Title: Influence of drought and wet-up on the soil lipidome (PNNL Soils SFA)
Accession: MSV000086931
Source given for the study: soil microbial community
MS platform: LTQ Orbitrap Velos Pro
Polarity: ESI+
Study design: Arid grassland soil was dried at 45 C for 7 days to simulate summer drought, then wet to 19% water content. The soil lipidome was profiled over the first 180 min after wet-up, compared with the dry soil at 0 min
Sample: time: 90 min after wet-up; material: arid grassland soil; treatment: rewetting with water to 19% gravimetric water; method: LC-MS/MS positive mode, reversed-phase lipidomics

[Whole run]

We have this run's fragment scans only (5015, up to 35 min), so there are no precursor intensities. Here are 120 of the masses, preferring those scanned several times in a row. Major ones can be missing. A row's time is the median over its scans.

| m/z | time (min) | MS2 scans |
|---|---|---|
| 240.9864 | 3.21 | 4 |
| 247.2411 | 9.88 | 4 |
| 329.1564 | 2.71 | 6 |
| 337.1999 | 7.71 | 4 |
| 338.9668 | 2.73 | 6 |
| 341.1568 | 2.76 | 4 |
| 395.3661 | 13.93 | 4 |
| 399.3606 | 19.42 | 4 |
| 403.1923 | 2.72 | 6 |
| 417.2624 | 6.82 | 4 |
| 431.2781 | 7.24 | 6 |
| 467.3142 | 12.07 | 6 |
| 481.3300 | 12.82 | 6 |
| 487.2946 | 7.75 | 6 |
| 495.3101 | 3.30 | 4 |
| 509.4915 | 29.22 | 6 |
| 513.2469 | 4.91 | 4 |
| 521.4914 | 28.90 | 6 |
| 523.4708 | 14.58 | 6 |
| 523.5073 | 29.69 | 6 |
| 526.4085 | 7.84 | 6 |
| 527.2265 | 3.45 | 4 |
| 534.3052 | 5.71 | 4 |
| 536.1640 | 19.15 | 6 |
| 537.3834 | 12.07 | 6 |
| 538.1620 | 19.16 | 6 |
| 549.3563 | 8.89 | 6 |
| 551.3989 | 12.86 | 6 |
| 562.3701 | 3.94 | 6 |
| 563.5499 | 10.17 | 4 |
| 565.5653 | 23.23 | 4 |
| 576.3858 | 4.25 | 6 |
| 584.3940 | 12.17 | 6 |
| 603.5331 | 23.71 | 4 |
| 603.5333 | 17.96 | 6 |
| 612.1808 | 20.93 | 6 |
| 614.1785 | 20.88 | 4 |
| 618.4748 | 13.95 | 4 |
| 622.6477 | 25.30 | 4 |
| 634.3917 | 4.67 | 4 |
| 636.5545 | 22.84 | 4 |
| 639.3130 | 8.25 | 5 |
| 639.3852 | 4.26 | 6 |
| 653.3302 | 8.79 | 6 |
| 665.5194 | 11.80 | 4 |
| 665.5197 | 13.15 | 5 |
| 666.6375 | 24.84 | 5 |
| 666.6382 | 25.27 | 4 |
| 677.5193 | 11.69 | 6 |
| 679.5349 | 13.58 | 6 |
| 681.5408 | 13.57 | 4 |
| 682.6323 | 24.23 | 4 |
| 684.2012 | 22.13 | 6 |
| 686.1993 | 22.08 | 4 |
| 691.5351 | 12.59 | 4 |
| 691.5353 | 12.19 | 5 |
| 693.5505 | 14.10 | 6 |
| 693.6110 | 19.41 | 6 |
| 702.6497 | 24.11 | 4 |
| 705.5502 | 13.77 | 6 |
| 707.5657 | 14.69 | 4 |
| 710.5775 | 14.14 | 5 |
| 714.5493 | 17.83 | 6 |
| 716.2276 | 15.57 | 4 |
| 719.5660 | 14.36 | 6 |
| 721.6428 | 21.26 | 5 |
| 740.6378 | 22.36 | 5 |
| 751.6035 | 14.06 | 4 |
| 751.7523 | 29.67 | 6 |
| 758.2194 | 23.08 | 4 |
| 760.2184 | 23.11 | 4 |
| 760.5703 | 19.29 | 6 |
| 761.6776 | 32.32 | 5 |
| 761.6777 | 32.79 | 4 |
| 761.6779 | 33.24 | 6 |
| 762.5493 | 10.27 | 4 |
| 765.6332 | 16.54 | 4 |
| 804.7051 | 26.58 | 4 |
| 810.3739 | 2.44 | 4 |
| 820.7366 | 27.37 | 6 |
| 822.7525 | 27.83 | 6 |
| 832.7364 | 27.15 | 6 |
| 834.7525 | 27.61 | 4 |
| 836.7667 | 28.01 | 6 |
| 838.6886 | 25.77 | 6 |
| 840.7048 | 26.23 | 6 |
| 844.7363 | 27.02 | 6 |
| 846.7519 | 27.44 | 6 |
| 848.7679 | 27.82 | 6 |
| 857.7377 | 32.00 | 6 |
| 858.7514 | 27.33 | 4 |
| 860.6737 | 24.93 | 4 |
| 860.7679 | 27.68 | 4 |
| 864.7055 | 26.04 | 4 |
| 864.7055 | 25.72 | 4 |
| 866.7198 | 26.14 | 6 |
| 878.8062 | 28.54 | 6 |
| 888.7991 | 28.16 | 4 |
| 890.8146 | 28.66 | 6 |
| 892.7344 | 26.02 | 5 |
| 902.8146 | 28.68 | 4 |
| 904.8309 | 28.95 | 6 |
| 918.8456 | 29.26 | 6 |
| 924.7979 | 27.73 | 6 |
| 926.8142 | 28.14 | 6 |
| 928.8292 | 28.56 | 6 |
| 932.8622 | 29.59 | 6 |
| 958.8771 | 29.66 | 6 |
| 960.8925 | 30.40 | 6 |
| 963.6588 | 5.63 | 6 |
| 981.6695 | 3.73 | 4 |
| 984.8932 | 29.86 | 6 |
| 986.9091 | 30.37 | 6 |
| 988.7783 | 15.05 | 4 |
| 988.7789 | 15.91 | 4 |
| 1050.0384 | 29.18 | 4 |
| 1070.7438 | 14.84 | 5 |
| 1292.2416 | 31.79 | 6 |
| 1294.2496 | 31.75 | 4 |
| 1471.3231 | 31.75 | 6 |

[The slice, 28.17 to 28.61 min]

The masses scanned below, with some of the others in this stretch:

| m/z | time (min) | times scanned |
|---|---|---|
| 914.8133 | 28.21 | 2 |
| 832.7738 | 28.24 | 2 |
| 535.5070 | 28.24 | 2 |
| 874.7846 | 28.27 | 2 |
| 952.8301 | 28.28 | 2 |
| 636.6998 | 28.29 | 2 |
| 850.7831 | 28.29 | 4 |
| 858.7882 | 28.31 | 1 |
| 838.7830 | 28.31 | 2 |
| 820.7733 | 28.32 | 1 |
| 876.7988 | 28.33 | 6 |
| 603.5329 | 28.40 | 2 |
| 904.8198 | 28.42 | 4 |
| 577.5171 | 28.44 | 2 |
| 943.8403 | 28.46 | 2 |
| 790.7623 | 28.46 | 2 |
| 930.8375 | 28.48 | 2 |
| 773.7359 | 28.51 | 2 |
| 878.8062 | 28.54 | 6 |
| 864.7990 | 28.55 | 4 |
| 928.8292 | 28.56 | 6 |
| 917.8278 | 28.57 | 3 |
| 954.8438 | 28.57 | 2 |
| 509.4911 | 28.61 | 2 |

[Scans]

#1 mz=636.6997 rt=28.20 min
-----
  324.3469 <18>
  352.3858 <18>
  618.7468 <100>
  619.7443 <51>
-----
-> Likely inorganic or metal-containing ion. This scan alone may not settle the call. (p = 0.78)

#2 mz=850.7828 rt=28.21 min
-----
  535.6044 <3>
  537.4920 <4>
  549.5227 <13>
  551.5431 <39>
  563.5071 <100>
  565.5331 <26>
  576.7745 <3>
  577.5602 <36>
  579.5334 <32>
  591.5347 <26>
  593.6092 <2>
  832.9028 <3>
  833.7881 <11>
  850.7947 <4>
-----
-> Best ion formula, uncertain: C53H104NO6+.

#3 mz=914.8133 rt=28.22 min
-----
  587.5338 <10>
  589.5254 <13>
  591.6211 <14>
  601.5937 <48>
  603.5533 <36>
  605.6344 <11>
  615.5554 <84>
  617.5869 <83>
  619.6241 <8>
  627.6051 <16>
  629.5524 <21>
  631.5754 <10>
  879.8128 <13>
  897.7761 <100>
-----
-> The ion is C58H108NO6+. (p = 0.97). Class: Glycerolipids.
Annotated peaks:
m/z 603.5533 C36H75O6+
m/z 615.5554 C37H75O6+
m/z 617.5869 C41H77O3+
m/z 627.6051 C43H79O2+

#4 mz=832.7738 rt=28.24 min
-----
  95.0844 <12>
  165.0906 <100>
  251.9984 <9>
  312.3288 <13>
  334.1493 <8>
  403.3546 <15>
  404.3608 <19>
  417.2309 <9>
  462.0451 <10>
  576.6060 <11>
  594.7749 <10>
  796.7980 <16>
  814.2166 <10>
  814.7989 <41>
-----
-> Best ion formula, uncertain: C53H102NO5+. (p = 0.55).
Annotated peaks:
m/z 95.0844 C7H11+
m/z 165.0906 C10H13O2+
m/z 403.3546 C27H47O2+
m/z 576.6060 C39H78NO+

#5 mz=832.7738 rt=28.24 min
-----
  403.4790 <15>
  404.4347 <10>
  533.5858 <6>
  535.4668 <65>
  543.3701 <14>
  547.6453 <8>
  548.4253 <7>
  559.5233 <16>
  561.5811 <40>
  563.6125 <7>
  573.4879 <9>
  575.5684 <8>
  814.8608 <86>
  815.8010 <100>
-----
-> Best ion formula, uncertain: C53H102NO5+. This scan alone may not settle the call.

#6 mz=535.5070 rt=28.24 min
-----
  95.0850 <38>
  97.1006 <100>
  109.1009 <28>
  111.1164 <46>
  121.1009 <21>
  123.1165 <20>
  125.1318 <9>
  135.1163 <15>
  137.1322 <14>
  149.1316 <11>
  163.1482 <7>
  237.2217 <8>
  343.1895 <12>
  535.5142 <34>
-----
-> Best ion formula, uncertain: C35H67O3+. (p = 0.58).
Annotated peaks:
m/z 95.0850 C7H11+
m/z 97.1006 C7H13+
m/z 109.1009 C8H13+
m/z 111.1164 C8H15+
m/z 121.1009 C9H13+
m/z 123.1165 C9H15+
m/z 125.1318 C9H17+
m/z 135.1163 C10H15+
m/z 137.1322 C10H17+
m/z 149.1316 C11H17+
m/z 163.1482 C12H19+

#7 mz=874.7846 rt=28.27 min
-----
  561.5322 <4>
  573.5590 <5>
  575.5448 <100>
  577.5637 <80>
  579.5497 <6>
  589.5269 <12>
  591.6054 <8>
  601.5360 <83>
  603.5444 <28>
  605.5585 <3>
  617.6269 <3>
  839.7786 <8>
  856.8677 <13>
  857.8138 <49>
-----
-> Best ion formula, uncertain: C55H104NO6+.

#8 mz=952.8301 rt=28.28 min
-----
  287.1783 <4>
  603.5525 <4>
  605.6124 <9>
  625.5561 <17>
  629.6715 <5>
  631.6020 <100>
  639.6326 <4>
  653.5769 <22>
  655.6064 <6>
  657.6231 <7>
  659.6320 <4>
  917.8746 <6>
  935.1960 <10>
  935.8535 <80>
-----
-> Likely formula C61H106O6 ([M+NH4]+, ion C61H110NO6+). (p = 0.84). Class: Glycerolipids.
Annotated peaks:
m/z 287.1783 C22H23+
m/z 603.5525 C36H75O6+
m/z 625.5561 C42H73O3+
m/z 631.6020 C42H79O3+

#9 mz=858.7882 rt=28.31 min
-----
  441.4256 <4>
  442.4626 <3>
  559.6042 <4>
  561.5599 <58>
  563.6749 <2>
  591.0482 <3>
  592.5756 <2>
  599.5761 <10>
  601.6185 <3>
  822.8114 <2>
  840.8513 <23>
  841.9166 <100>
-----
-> Best ion formula, uncertain: C55H104NO5+. Some main peaks are unassigned, so the spectrum may be mixed.

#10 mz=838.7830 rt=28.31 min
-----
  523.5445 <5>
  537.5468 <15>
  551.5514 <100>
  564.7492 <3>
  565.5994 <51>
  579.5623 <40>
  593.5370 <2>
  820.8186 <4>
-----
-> Best ion formula, uncertain: C52H104NO6+.

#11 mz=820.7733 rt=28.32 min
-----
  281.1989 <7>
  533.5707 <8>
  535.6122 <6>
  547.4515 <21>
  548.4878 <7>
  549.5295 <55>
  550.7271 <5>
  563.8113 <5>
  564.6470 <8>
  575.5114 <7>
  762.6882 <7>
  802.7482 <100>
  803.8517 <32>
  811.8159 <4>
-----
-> Best ion formula, uncertain: C52H102NO5+. This scan alone may not settle the call.

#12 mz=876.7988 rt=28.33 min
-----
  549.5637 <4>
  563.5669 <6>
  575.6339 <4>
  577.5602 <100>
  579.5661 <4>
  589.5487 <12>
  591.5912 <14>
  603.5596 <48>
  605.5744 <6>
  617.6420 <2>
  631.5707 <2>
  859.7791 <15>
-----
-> Best ion formula, uncertain: C55H106NO6+.

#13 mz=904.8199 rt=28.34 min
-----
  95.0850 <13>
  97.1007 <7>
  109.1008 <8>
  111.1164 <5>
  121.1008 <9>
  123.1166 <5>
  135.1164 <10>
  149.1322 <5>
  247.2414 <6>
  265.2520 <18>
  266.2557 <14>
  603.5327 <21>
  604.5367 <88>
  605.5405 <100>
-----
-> The ion is C57H108NO6+. What was isolated is the M+2 isotope of that ion.

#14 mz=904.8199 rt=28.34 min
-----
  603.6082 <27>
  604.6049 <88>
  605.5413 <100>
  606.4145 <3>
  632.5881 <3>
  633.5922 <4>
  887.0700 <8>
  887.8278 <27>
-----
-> The ion is C57H108NO6+. What was isolated is the M+2 isotope of that ion.

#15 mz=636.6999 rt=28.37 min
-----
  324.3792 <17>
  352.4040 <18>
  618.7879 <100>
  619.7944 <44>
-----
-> Likely inorganic or metal-containing ion. This scan alone may not settle the call. (p = 0.78)

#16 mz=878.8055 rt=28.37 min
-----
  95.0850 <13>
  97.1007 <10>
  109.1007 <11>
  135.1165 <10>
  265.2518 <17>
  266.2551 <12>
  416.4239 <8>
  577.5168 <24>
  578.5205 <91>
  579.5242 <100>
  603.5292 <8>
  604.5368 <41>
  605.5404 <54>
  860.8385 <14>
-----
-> Best ion formula, uncertain: C55H106NO6+. What was isolated is the M+2 isotope of that ion.

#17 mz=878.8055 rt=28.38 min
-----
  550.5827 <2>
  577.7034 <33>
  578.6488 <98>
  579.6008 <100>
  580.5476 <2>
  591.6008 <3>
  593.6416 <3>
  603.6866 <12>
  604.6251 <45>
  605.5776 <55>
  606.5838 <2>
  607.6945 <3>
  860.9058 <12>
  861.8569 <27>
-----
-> Best ion formula, uncertain: C55H106NO6+. What was isolated is the M+2 isotope of that ion.

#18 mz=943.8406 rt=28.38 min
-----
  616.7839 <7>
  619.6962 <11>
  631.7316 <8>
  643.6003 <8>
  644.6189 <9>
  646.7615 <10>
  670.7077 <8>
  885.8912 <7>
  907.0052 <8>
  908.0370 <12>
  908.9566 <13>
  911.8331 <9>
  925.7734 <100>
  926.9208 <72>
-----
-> Best ion formula, uncertain: C59H111N2O6+. This ion alone may not settle the call.

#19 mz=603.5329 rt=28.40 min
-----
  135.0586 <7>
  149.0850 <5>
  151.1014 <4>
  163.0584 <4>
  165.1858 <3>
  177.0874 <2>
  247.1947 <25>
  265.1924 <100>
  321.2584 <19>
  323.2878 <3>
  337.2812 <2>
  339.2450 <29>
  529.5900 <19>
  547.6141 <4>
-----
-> The ion is C39H71O4+. This scan alone may not settle the call. Some main peaks are unassigned, so the spectrum may be mixed.

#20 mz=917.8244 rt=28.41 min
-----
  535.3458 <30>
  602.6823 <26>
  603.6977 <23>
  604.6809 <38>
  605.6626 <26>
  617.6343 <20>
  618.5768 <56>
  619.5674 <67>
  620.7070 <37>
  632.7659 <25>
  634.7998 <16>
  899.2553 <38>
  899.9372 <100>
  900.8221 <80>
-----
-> Best ion formula, uncertain: C57H109N2O6+. This ion alone may not settle the call.

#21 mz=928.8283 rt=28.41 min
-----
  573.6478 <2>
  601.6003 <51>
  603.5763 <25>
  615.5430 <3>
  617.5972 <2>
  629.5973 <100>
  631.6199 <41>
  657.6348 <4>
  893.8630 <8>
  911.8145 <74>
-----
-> Best ion formula, uncertain: C59H110NO6+.

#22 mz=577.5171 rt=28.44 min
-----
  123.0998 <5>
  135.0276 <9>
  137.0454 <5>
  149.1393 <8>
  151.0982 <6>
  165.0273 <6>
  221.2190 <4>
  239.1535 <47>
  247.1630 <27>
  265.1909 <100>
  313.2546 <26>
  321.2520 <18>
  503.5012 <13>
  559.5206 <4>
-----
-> The ion is C37H69O4+. This scan alone may not settle the call.

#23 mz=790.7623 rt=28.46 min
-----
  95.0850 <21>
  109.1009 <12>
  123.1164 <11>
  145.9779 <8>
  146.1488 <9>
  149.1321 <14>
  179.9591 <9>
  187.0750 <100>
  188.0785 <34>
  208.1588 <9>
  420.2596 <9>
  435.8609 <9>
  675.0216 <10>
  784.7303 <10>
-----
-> Best ion formula, uncertain: C51H100NO4+. This scan alone may not settle the call.

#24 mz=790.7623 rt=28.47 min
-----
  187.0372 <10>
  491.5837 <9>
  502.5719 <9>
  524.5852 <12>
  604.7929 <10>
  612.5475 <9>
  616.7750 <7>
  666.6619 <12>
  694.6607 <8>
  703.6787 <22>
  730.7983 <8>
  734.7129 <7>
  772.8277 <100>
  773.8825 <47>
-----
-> Best ion formula, uncertain: C51H100NO4+. This scan alone may not settle the call.

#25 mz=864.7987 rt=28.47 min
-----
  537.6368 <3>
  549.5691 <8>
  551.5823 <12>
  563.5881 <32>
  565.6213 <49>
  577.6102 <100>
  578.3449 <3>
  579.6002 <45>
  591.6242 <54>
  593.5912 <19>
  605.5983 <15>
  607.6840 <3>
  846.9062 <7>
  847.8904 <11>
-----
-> The ion is C54H106NO6+. This scan alone may not settle the call.

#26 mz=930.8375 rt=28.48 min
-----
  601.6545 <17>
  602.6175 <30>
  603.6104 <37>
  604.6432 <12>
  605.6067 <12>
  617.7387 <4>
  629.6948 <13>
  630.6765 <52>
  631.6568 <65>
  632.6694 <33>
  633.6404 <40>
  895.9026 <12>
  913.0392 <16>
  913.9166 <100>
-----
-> Best ion formula, uncertain: C59H110NO6+. What was isolated is the M+2 isotope of that ion.

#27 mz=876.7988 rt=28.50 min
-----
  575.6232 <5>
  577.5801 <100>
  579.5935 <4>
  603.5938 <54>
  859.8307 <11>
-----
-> Best ion formula, uncertain: C55H106NO6+. This scan alone may not settle the call.

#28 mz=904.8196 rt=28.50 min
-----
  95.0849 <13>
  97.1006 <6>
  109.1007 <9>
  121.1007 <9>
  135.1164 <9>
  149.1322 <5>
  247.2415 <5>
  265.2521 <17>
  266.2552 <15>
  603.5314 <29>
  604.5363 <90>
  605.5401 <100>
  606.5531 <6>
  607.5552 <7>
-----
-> Best ion formula, uncertain: C57H108NO6+. What was isolated is the M+2 isotope of that ion.

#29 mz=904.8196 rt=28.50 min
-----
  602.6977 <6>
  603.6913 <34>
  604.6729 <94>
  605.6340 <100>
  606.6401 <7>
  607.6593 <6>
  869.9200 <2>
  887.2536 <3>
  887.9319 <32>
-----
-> Best ion formula, uncertain: C57H108NO6+. What was isolated is the M+2 isotope of that ion.

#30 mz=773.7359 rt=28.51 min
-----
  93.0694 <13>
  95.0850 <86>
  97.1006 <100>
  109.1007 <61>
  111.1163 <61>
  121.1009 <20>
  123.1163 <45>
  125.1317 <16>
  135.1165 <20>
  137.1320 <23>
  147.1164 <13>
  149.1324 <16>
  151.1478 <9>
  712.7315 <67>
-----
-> Best ion formula, uncertain: C51H97O4+. (p = 0.68).
Annotated peaks:
m/z 93.0694 C7H9+
m/z 95.0850 C7H11+
m/z 97.1006 C7H13+
m/z 109.1007 C8H13+
m/z 111.1163 C8H15+
m/z 121.1009 C9H13+
m/z 123.1163 C9H15+
m/z 125.1317 C9H17+
m/z 135.1165 C10H15+
m/z 137.1320 C10H17+
m/z 147.1164 C11H15+
m/z 149.1324 C11H17+
m/z 151.1478 C11H19+

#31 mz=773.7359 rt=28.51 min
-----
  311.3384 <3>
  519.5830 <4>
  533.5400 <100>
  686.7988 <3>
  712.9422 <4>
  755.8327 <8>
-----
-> Best ion formula, uncertain: C51H97O4+. This ion alone may not settle the call. Some main peaks are unassigned, so the spectrum may be mixed.

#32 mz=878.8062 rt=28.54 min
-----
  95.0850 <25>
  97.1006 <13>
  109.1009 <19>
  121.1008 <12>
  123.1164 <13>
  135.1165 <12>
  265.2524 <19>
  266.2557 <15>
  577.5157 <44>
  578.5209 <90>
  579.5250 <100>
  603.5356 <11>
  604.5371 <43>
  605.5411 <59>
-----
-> Best ion formula, uncertain: C55H106NO6+. What was isolated is the M+2 isotope of that ion.

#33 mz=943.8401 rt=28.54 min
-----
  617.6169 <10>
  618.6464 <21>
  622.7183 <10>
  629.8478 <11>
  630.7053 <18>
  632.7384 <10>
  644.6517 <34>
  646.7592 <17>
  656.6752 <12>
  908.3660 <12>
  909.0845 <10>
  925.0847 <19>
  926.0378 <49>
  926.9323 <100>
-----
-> Best ion formula, uncertain: C59H111N2O6+. This ion alone may not settle the call.

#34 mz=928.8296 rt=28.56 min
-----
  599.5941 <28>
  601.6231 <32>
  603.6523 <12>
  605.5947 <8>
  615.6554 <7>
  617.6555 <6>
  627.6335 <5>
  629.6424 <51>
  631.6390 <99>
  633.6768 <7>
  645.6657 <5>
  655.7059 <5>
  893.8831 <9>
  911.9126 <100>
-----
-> Best ion formula, uncertain: C59H110NO6+. (p = 0.84). Class: Glycerolipids.
Annotated peaks:
m/z 599.5941 C38H79O4+
m/z 617.6555 C43H85O+
m/z 631.6390 C43H83O2+

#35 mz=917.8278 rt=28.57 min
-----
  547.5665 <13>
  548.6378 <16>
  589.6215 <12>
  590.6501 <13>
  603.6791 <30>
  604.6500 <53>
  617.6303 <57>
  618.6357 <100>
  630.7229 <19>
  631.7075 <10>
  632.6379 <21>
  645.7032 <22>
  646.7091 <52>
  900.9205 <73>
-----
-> Best ion formula, uncertain: C57H109N2O6+. This ion alone may not settle the call.

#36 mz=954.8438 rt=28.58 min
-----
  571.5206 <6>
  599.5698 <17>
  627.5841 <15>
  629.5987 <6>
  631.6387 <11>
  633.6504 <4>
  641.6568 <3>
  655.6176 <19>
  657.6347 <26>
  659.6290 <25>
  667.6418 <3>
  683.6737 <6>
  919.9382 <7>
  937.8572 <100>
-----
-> Best ion formula, uncertain: C61H112NO6+. Some main peaks are unassigned, so the spectrum may be mixed.

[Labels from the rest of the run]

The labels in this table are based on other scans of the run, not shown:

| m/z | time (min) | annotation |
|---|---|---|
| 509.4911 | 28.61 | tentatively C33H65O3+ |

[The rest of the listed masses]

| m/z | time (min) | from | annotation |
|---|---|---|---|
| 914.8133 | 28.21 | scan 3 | C58H108NO6+ |
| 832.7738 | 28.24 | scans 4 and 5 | tentatively C53H102NO5+ |
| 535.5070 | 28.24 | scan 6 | tentatively C35H67O3+ |
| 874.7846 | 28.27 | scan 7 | tentatively C55H104NO6+ |
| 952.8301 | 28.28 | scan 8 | probably C61H106O6 [M+NH4]+ |
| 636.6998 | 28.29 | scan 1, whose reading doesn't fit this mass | not assigned |
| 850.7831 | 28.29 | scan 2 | tentatively C53H104NO6+ |
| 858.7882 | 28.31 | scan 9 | tentatively C55H104NO5+ (the spectrum may be mixed) |
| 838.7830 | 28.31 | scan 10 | tentatively C52H104NO6+ |
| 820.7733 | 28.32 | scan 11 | tentatively C52H102NO5+ |
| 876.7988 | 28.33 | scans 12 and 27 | tentatively C55H106NO6+ |
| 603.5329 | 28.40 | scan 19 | probably C39H71O4+ (the spectrum may be mixed) |
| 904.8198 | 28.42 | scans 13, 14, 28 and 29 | perhaps an isotope peak of C57H108NO6+ |
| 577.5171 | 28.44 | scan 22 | probably C37H69O4+ |
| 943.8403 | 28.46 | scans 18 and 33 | tentatively C59H111N2O6+ |
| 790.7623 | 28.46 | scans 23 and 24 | tentatively C51H100NO4+ |
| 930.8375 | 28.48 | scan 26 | perhaps an isotope peak of C59H110NO6+ |
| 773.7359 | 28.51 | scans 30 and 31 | tentatively C51H97O4+ |
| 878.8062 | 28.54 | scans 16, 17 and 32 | perhaps an isotope peak of C55H106NO6+ |
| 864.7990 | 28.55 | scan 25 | probably C54H106NO6+ |
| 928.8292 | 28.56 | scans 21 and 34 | tentatively C59H110NO6+ |
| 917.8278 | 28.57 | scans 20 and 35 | tentatively C57H109N2O6+ |
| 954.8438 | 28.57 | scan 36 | tentatively C61H112NO6+ (the spectrum may be mixed) |